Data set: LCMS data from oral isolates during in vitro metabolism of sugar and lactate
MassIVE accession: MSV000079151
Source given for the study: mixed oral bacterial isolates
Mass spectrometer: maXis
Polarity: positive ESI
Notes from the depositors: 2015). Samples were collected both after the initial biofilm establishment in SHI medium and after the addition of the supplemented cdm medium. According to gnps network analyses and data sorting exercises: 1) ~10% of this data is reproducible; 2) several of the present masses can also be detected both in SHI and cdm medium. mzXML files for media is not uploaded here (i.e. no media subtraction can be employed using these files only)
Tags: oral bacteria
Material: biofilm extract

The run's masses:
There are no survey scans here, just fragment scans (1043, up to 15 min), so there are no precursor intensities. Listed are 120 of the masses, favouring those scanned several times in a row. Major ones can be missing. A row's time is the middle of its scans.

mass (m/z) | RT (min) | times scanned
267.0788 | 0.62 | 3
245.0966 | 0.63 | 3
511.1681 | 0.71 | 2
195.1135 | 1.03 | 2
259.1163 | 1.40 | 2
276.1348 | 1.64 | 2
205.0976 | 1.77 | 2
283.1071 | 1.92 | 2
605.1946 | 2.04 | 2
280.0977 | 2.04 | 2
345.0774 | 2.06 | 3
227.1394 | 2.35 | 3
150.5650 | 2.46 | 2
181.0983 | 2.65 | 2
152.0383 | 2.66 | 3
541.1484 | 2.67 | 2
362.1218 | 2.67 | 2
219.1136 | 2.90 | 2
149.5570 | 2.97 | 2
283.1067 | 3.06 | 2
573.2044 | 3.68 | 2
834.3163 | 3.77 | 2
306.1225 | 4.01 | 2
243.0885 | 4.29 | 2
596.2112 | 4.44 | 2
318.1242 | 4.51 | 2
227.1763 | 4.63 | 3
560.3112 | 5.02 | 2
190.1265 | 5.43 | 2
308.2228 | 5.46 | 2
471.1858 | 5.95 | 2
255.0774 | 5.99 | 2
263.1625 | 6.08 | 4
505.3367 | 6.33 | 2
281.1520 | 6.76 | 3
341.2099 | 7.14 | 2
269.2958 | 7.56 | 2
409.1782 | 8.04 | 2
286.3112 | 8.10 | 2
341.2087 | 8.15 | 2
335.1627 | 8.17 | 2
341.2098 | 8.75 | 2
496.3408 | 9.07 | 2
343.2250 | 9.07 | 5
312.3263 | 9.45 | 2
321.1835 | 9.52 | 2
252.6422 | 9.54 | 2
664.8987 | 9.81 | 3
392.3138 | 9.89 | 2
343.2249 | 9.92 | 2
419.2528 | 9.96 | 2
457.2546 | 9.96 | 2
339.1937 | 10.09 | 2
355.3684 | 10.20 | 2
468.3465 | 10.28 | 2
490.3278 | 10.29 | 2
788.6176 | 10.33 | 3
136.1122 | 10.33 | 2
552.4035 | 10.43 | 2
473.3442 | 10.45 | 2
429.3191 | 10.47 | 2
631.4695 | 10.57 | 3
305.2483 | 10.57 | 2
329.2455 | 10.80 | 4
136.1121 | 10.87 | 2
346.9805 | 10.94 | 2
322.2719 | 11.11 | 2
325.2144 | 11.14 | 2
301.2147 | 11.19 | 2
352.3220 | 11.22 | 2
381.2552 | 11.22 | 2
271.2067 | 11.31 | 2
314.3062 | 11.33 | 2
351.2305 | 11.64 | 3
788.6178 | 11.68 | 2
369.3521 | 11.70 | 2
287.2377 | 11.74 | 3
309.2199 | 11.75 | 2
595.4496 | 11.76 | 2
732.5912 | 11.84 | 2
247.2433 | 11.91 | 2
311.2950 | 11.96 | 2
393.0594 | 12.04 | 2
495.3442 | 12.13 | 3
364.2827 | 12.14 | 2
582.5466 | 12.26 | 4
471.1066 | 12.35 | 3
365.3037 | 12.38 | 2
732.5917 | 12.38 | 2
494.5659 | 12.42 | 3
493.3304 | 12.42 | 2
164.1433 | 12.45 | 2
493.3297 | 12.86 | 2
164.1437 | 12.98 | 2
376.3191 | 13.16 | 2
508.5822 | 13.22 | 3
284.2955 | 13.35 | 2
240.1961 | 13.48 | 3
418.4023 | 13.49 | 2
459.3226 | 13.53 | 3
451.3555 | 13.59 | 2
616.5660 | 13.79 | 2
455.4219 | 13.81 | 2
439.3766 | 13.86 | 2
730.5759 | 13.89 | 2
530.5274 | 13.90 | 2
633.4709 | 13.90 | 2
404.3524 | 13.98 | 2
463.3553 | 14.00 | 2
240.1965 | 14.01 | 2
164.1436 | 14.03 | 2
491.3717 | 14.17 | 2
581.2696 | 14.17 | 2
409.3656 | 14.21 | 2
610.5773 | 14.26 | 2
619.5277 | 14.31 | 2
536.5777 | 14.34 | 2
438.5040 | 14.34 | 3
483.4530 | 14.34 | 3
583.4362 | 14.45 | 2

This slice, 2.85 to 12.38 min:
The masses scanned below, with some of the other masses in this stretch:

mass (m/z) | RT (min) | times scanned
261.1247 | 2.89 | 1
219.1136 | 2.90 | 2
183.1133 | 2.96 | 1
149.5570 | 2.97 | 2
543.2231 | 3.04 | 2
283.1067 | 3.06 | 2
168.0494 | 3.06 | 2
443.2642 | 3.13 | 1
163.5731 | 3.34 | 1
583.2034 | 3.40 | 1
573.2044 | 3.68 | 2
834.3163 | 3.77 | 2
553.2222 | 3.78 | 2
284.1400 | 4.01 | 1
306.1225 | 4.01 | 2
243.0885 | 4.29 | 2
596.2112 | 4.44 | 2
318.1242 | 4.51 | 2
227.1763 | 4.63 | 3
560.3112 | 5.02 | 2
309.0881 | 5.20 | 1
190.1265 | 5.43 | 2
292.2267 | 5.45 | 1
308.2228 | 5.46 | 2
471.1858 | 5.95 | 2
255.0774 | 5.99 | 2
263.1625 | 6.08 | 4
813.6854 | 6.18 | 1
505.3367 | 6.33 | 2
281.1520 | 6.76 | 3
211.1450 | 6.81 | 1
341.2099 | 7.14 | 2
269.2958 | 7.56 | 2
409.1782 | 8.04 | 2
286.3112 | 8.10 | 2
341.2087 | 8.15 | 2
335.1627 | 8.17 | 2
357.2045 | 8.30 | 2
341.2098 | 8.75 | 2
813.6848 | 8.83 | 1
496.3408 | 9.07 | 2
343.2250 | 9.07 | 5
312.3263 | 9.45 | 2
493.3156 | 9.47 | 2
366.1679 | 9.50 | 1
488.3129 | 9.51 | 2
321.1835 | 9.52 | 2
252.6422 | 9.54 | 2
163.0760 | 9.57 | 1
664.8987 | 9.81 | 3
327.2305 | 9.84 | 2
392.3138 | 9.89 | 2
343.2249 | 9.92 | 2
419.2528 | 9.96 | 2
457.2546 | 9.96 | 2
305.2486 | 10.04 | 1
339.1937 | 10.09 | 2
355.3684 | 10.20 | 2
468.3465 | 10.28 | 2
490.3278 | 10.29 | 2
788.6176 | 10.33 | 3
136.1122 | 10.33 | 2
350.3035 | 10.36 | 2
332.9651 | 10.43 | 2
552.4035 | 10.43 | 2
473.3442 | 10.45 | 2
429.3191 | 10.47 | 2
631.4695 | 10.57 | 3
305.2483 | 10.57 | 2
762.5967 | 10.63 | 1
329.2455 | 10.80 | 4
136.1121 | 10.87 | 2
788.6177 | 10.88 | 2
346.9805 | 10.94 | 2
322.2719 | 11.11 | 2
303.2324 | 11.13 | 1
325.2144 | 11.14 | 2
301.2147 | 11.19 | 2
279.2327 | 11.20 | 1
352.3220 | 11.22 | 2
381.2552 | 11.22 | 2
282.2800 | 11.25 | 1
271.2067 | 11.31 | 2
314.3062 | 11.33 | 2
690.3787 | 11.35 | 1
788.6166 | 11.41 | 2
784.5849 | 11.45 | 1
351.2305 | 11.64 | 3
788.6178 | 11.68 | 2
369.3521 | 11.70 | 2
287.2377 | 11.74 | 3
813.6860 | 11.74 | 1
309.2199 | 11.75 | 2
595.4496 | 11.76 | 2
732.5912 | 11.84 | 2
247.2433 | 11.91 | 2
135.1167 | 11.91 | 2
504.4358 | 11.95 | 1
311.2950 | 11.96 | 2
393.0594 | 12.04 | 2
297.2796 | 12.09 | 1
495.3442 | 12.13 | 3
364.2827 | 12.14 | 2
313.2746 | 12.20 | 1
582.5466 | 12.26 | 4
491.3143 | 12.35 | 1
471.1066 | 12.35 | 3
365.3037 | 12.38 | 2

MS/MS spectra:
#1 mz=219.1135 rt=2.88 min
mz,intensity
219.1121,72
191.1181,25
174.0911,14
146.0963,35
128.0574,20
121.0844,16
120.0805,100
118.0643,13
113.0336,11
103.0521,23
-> C12H15N2O2+; most likely C12H14N2O2 as [M+H]+. No structure assigned. Class: Carboxylic acids and derivatives.
Chance of each structure for C12H14N2O2 [M+H]+: Cyclo(L-Phe-Ala), CC1NC(=O)C(Cc2ccccc2)NC1=O: 52%; none of these: 48%
Peak assignments: 103.0521 C8H7+; 113.0336 C4H5N2O2+; 118.0643 C8H8N+; 120.0805 C8H10N+ (loss of C4H5NO2); 146.0963 C10H12N+ (loss of C2H3NO2); 174.0911 C11H12NO+ (loss of CH3NO); 191.1181 C11H15N2O+ (loss of CO); 219.1121 C12H15N2O2+ precursor

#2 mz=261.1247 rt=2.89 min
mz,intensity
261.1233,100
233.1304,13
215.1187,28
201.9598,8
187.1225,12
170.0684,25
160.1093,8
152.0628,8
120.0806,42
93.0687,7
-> C14H17N2O3+; most likely C14H16N2O3 as [M+H]+. No structure assigned.
Chance of each structure for C14H16N2O3 [M+H]+: cyclo(-L-Phe-D-6-Hyp), O=C1C(Cc2ccccc2)N=C(O)C2(O)CCCN12: 20%; cyclo(Phe-4-Hyp), O=C1C(Cc2ccccc2)N=C(O)C2CC(O)CN12: 9%; none of these: 71%
Peak assignments: 93.0687 C7H9+; 120.0806 C8H10N+; 187.1225 C12H15N2+ (loss of C2H2O3); 215.1187 C13H15N2O+ (loss of CH2O2); 233.1304 C13H17N2O2+ (loss of CO); 261.1233 C14H17N2O3+ precursor

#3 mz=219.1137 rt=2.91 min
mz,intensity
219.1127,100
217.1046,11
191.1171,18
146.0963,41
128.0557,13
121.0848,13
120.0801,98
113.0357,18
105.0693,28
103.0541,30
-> Best ion formula, uncertain: C12H15N2O2+.
Peak assignments: 103.0541 C8H7+; 105.0693 C8H9+; 113.0357 C4H5N2O2+; 120.0801 C8H10N+ (loss of C4H5NO2); 146.0963 C10H12N+ (loss of C2H3NO2); 191.1171 C11H15N2O+ (loss of CO); 219.1127 C12H15N2O2+ precursor

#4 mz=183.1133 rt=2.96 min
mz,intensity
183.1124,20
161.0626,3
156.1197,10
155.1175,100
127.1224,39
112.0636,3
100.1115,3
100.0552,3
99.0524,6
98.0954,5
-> Ion formula C9H15N2O2+; adduct and structure open.
Peak assignments: 98.0954 C6H12N+ (loss of C3H3NO2); 127.1224 C7H15N2+ (loss of C2O2); 155.1175 C8H15N2O+ (loss of CO); 183.1124 C9H15N2O2+ precursor

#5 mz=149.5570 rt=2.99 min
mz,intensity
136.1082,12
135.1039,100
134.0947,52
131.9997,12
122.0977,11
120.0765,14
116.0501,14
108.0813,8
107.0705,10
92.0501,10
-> No confident formula. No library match.

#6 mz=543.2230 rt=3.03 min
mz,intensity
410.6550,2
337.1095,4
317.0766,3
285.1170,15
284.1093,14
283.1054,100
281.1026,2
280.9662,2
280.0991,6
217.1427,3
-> Ion formula C28H32N4NaO6+; adduct and structure open.

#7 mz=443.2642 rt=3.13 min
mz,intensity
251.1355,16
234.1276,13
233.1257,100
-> Ion formula C22H36N4NaO4+; adduct and structure open.

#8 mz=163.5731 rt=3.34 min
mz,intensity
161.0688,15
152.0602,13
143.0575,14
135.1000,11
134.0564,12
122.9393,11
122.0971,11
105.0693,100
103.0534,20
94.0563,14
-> No confident formula. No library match.

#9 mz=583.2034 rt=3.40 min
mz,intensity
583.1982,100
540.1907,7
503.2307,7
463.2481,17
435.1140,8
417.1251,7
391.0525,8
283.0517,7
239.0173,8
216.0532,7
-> Mass differences fit HNCO to 540.1907, HPO3 to 503.2307. No confident formula. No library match.

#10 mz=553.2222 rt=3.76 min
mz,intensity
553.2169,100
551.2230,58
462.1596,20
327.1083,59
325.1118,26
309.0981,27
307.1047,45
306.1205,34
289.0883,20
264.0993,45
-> Mass differences fit C3H9NO2 to 462.1596. No confident formula. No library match.

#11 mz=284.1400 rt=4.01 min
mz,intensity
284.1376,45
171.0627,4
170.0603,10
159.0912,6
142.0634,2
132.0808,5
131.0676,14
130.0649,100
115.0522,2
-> Neutral formula C16H17N3O2 ([M+H]+); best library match cyclo(L-Trp-L-Pro), SMILES c12ccccc1[nH]cc2CC1NC(=O)C2CCCN2C1=O.
Peak assignments: 130.0649 C9H8N+ indolylmethyl (quinolinium); 132.0808 C9H10N+; 142.0634 C10H8N+; 159.0912 C10H11N2+ tryptophan immonium; 170.0603 C11H8NO+; 284.1376 C16H18N3O2+ precursor

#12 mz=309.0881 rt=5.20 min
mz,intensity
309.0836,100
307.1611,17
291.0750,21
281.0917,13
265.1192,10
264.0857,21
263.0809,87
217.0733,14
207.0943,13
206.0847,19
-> C17H13N2O4+; most likely C17H12N2O4 as [M+H]+. No structure assigned.
Chance of each structure for C17H12N2O4 [M+H]+: Flazin, O=C(O)c1cc2c([nH]c3ccccc32)c(-c2ccc(CO)o2)n1: 49%; Chaetominedione, O=c1[nH]c(O)c2cc3ccccc3nc2c1-c1ccc(CO)o1: 4%; none of these: 47%
Peak assignments: 263.0809 C16H11N2O2+ (loss of CH2O2); 281.0917 C16H13N2O3+ (loss of CO); 291.0750 C17H11N2O3+ (loss of H2O); 309.0836 C17H13N2O4+ precursor

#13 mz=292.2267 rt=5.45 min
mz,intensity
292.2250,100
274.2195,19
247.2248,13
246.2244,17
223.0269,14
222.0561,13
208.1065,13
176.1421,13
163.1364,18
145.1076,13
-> Best ion formula, uncertain: C18H30NO2+. This scan alone may not settle the call.

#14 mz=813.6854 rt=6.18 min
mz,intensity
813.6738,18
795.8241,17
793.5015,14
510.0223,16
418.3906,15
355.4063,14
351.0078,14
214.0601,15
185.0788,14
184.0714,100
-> sphingomyelin; SM 42:2;O2; C47H93N2O6P; [M+H]+. Sum composition; the individual chains are not resolved.
Peak assignments: 184.0714 C5H15NO4P+; 355.4063 C23H51N2+; 813.6738 C47H94N2O6P+ precursor

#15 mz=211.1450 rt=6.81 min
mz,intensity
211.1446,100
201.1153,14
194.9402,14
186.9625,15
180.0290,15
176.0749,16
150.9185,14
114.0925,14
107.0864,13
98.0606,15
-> Best ion formula, uncertain: C11H19N2O2+. Much of the strong signal is not assigned to this ion.

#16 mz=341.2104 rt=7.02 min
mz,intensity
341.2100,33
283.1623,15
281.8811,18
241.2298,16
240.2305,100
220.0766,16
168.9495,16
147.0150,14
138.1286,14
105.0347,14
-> Mass differences fit C8H13NO5 to 138.1286. Fragments with one fitting formula: 138.1286 C9H16N+. No confident formula. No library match.

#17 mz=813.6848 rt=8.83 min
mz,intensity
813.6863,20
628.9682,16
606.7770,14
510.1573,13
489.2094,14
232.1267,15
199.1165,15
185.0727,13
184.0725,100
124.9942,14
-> [M+H]+ of SM 42:2;O2, C47H93N2O6P (rule-based lipid annotation). Sum composition; the individual chains are not resolved.
Peak assignments: 184.0725 C5H15NO4P+; 813.6863 C47H94N2O6P+ precursor

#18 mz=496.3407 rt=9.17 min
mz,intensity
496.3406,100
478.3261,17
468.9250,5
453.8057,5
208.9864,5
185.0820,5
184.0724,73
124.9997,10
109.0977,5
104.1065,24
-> Fragments are those of a lysophosphatidylcholine. Mass fits LPC 16:0, C24H50NO7P, as [M+H]+.
Peak assignments: 104.1065 C5H14NO+; 124.9997 C2H6O4P+; 184.0724 C5H15NO4P+; 185.0820 C9H13O4+; 478.3261 C24H49NO6P+ (loss of H2O); 496.3406 C24H51NO7P+ precursor

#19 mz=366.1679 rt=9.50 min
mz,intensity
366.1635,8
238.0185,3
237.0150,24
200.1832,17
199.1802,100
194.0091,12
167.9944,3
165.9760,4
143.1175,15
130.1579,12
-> C18H28N3OS2+; most likely C18H27N3OS2 as [M+H]+. No structure assigned.
Peak assignments: 130.1579 C8H20N+; 143.1175 C7H15N2O+; 194.0091 C9H8NS2+; 199.1802 C11H23N2O+; 237.0150 C10H9N2OS2+; 366.1635 C18H28N3OS2+ precursor

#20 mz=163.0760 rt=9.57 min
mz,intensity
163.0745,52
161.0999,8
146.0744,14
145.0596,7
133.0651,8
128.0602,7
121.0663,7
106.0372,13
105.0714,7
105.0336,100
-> C10H11O2+; most likely C10H10O2 as [M+H]+. No structure assigned.
Chance of each structure for C10H10O2 [M+H]+: Benzoylacetone, CC(=O)CC(=O)c1ccccc1: 38%; Allyl benzoate, C=CCOC(=O)c1ccccc1: 9%; 1-(7-methoxycyclohepta-1,3,4,6-tetraen-1-yl)ethanone, COC1=CC=C=CC=C1C(C)=O: 5%; none of these: 48%
Peak assignments: 105.0336 C7H5O+ (loss of C3H6O); 105.0714 C8H9+ (loss of C2H2O2); 121.0663 C8H9O+ (loss of C2H2O); 133.0651 C9H9O+ (loss of CH2O); 163.0745 C10H11O2+ precursor

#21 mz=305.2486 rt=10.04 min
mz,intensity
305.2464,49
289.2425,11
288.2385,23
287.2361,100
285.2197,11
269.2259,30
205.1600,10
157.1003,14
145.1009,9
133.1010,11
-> Ion formula C20H33O2+; adduct and structure open.
Chance of each structure for C20H32O2 [M+H]+: mestanolone, CC12CCC(=O)CC1CCC1C2CCC2(C)C1CCC2(C)O: 18%; Drostanolone, CC1CC2(C)C(CCC3C4CCC(O)C4(C)CCC32)CC1=O: 3%; none of these: 79%
Peak assignments: 133.1010 C10H13+; 145.1009 C11H13+; 157.1003 C12H13+; 205.1600 C14H21O+; 269.2259 C20H29+ (loss of 2 H2O); 287.2361 C20H31O+ (loss of H2O); 305.2464 C20H33O2+ precursor

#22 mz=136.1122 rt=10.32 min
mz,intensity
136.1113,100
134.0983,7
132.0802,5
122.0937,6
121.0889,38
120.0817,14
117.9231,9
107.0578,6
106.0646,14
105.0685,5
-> Ion formula C9H14N+; adduct and structure open.
Peak assignments: 105.0685 C8H9+ (loss of CH5N); 106.0646 C7H8N+ (loss of C2H6); 120.0817 C8H10N+ (loss of CH4); 136.1113 C9H14N+ precursor

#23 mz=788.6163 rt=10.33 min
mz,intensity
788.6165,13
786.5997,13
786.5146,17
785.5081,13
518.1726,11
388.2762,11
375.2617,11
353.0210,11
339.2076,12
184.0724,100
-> phosphatidylcholine; PC 36:1; C44H86NO8P; [M+H]+.
Peak assignments: 184.0724 C5H15NO4P+; 788.6165 C44H87NO8P+ precursor

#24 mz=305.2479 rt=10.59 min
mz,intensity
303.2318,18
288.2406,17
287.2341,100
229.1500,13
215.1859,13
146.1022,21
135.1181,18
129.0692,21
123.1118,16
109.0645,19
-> Ion formula C20H33O2+; adduct and structure open.
Chance of each structure for C20H32O2 [M+H]+: Drostanolone, CC1CC2(C)C(CCC3C4CCC(O)C4(C)CCC32)CC1=O: 16%; none of these: 84%
Peak assignments: 109.0645 C7H9O+; 129.0692 C10H9+; 135.1181 C10H15+; 287.2341 C20H31O+ (loss of H2O)

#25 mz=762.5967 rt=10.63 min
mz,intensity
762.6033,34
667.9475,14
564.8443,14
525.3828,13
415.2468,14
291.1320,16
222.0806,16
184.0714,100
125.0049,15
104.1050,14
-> Best ion formula, uncertain: C42H85NO8P+. This scan alone may not settle the call.

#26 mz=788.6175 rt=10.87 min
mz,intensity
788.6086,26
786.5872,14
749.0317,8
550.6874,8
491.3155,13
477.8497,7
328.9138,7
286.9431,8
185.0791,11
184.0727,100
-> Fragments are those of a phosphatidylcholine. Mass fits PC 36:1, C44H86NO8P, as [M+H]+. Only the total of carbons and double bonds is known.
Peak assignments: 184.0727 C5H15NO4P+; 185.0791 C9H13O4+; 491.3155 C25H48O7P+; 788.6086 C44H87NO8P+ precursor

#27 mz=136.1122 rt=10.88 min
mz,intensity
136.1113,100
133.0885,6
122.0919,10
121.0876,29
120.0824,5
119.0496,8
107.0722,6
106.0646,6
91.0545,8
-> Ion formula C9H14N+; adduct and structure open.
Peak assignments: 91.0545 C7H7+ (loss of C2H7N); 106.0646 C7H8N+ (loss of C2H6); 120.0824 C8H10N+ (loss of CH4); 136.1113 C9H14N+ precursor

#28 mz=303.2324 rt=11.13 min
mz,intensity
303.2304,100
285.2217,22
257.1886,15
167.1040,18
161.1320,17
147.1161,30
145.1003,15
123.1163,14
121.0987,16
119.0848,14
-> Ion formula C20H31O2+; adduct and structure open.
Peak assignments: 119.0848 C9H11+; 123.1163 C9H15+; 145.1003 C11H13+; 147.1161 C11H15+; 161.1320 C12H17+; 257.1886 C18H25O+ (loss of C2H6O); 285.2217 C20H29O+ (loss of H2O); 303.2304 C20H31O2+ precursor

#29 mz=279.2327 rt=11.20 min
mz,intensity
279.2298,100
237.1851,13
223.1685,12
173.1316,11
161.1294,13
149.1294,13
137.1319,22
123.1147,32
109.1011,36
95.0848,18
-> Ion formula C18H31O2+; adduct and structure open.
Peak assignments: 95.0848 C7H11+; 109.1011 C8H13+; 123.1147 C9H15+; 137.1319 C10H17+; 223.1685 C14H23O2+ (loss of C4H8); 237.1851 C15H25O2+ (loss of C3H6); 279.2298 C18H31O2+ precursor

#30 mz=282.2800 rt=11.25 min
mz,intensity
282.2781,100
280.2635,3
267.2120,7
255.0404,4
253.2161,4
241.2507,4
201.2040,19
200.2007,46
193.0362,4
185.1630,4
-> C18H36NO+; most likely C18H35NO as [M+H]+. No structure assigned.
Peak assignments: 200.2007 C12H26NO+ (loss of C6H10); 241.2507 C16H33O+ (loss of C2H3N); 282.2781 C18H36NO+ precursor

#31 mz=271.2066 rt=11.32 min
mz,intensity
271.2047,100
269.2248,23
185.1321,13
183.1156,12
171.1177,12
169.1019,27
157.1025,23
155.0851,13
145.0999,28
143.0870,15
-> Ion formula C19H27O+; adduct and structure open.
Peak assignments: 143.0870 C11H11+; 145.0999 C11H13+; 155.0851 C12H11+; 157.1025 C12H13+; 169.1019 C13H13+; 171.1177 C13H15+; 183.1156 C14H15+ (loss of C5H12O); 185.1321 C14H17+ (loss of C5H10O); 271.2047 C19H27O+ precursor

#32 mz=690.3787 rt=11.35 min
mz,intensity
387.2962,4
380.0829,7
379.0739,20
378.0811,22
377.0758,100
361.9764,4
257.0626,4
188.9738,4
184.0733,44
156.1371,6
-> Candidate ion formulas, none certain: C30H62NO12P2+ 0.28. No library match.

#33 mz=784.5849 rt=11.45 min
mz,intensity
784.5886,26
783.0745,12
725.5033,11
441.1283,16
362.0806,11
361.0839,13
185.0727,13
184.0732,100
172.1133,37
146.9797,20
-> Probably PC 36:3, C44H82NO8P, as [M+H]+.
Peak assignments: 172.1133 C12H14N+; 725.5033 C41H74O8P+ (loss of C3H9N); 784.5886 C44H83NO8P+ precursor

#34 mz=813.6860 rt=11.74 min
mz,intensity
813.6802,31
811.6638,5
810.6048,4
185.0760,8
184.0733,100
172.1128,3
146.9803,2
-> C47H94N2O6P+; most likely C47H93N2O6P as [M+H]+. No structure assigned.

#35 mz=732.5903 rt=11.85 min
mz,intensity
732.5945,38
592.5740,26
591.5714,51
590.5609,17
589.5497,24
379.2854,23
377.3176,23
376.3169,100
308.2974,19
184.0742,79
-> Level 4: C41H83NO7P+.
Peak assignments: 308.2974 C20H38NO+; 379.2854 C23H39O4+; 590.5609 C35H77NO3P+; 591.5714 C39H75O3+; 732.5945 C41H83NO7P+ precursor

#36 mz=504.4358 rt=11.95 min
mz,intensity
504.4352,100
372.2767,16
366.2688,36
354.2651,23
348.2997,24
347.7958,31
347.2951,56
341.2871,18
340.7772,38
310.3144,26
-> No confident formula. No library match.

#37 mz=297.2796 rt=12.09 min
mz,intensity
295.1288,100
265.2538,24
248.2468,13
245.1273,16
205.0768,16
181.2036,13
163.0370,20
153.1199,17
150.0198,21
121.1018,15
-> Best ion formula, uncertain: C19H37O2+. This scan alone may not settle the call. Much of the strong signal is not assigned to this ion.

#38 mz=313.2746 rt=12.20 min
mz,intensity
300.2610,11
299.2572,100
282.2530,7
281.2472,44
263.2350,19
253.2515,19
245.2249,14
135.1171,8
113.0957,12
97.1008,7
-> C19H37O3+; most likely C19H36O3 as [M+H]+. No structure assigned.
Chance of each structure for C19H36O3 [M+H]+: Methyl 10-oxooctadecanoate, CCCCCCCCC(=O)CCCCCCCCC(=O)OC: 44%; none of these: 56%
Peak assignments: 97.1008 C7H13+; 113.0957 C7H13O+; 135.1171 C10H15+; 245.2249 C18H29+; 253.2515 C17H33O+ (loss of C2H4O2); 263.2350 C18H31O+; 281.2472 C18H33O2+ (loss of CH4O); 299.2572 C18H35O3+ (loss of CH2)

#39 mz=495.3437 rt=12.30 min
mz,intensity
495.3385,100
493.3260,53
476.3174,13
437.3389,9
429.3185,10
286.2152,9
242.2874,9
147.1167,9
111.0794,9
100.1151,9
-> Candidate ion formulas, none certain: C27H47N2O6+ 0.43. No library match.

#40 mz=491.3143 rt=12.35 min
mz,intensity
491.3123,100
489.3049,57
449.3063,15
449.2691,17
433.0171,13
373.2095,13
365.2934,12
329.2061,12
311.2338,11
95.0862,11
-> Fragments with one fitting formula: 95.0862 C7H11+. No confident formula. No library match.

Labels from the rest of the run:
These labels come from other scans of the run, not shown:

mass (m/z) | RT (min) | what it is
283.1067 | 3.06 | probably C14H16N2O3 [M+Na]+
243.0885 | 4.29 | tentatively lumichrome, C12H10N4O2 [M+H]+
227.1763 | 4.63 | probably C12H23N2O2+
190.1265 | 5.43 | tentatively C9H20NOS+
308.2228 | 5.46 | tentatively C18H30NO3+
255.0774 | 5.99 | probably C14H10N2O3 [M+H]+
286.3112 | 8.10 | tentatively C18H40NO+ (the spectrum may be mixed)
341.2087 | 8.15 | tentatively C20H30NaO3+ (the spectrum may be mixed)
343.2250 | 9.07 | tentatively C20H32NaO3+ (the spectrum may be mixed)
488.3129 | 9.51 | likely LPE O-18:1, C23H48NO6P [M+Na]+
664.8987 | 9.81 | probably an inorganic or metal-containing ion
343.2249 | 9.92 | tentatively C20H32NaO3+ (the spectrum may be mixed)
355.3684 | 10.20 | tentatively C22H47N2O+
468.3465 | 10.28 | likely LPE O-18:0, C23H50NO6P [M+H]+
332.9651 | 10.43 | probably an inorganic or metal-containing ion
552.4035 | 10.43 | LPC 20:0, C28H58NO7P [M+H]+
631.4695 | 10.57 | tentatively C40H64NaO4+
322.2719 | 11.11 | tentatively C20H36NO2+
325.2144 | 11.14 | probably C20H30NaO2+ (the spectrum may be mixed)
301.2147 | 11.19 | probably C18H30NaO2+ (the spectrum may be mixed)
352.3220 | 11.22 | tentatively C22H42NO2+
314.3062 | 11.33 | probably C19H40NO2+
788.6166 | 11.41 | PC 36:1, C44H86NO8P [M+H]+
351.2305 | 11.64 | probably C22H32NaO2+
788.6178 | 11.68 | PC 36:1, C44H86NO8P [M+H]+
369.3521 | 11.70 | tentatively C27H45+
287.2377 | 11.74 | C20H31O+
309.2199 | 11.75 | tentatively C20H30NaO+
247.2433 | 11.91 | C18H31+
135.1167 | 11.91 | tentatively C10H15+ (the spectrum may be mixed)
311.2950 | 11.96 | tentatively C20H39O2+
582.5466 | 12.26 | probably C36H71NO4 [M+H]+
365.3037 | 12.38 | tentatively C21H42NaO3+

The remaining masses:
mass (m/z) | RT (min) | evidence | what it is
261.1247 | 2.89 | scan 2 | probably C14H16N2O3 [M+H]+
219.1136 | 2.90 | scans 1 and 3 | probably C12H14N2O2 [M+H]+
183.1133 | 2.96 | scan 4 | C9H15N2O2+
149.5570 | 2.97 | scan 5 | no label
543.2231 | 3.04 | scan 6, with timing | probably [2M+Na]+ of the molecule that gives 283.1067 (C14H16N2O3)
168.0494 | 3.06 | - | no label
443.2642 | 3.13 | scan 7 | C22H36N4NaO4+
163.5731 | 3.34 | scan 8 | no label
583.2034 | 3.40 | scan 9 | no label
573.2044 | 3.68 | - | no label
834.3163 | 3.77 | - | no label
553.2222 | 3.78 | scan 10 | no label
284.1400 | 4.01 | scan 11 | putatively cyclo(L-Trp-L-Pro), C16H17N3O2 [M+H]+
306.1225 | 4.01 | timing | probably [M+Na]+ of the molecule that gives 284.1400 (putatively cyclo(L-Trp-L-Pro))
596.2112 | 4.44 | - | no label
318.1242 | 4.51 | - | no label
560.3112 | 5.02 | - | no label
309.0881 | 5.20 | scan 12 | probably C17H12N2O4 [M+H]+
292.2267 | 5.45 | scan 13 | tentatively C18H30NO2+
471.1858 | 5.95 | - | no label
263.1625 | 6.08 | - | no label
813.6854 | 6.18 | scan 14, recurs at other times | SM 42:2;O2, C47H93N2O6P [M+H]+ (perhaps background, or a peak's tail)
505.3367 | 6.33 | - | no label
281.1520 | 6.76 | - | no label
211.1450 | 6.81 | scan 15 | tentatively C11H19N2O2+ (the spectrum may be mixed)
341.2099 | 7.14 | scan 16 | no label
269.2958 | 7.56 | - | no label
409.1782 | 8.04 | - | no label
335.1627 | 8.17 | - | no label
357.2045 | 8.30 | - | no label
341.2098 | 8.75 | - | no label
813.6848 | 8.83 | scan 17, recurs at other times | SM 42:2;O2, C47H93N2O6P [M+H]+ (perhaps background, or a peak's tail)
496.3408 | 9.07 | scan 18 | LPC 16:0, C24H50NO7P [M+H]+
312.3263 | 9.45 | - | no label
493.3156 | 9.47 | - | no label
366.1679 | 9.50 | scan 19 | probably C18H27N3OS2 [M+H]+
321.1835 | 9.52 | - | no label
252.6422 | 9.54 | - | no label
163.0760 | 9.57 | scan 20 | probably C10H10O2 [M+H]+
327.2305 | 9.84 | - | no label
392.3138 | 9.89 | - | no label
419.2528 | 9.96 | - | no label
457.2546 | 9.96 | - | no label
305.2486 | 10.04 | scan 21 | C20H33O2+
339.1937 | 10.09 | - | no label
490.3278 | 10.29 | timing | probably [M+Na]+ of the molecule that gives 468.3465 (likely LPE O-18:0)
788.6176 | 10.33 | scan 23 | PC 36:1, C44H86NO8P [M+H]+
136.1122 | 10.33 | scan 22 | C9H14N+
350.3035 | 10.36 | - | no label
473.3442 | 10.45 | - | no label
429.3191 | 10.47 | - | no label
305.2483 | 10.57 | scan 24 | C20H33O2+
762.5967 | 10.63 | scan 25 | tentatively C42H85NO8P+
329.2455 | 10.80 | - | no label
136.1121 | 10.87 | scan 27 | C9H14N+
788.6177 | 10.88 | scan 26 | PC 36:1, C44H86NO8P [M+H]+
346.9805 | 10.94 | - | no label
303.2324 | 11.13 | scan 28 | C20H31O2+
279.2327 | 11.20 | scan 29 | C18H31O2+
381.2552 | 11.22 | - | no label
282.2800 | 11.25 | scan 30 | probably C18H35NO [M+H]+
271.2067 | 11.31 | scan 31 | C19H27O+
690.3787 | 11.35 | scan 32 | no label
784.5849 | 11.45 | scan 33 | likely PC 36:3, C44H82NO8P [M+H]+
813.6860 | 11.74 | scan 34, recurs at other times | probably C47H93N2O6P [M+H]+ (perhaps background, or a peak's tail)
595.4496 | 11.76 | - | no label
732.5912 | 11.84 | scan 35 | C41H83NO7P+
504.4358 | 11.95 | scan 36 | no label
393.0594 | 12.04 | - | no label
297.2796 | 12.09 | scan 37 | tentatively C19H37O2+ (the spectrum may be mixed)
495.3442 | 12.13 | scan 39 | no label
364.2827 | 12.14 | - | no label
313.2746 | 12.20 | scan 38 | probably C19H36O3 [M+H]+
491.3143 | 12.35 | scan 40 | no label
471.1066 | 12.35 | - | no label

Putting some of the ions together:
- At 3.06 min, 2 masses probably come from one molecule, C14H16N2O3: 283.1067 [M+Na]+ and 543.2231 [2M+Na]+.
- At 4.01 min, 2 masses probably come from one molecule, putatively cyclo(L-Trp-L-Pro) (C16H17N3O2): 284.1400 [M+H]+ and 306.1225 [M+Na]+.
- At 10.28 min, 2 masses probably come from one molecule, likely LPE O-18:0 (C23H50NO6P): 468.3465 [M+H]+ and 490.3278 [M+Na]+.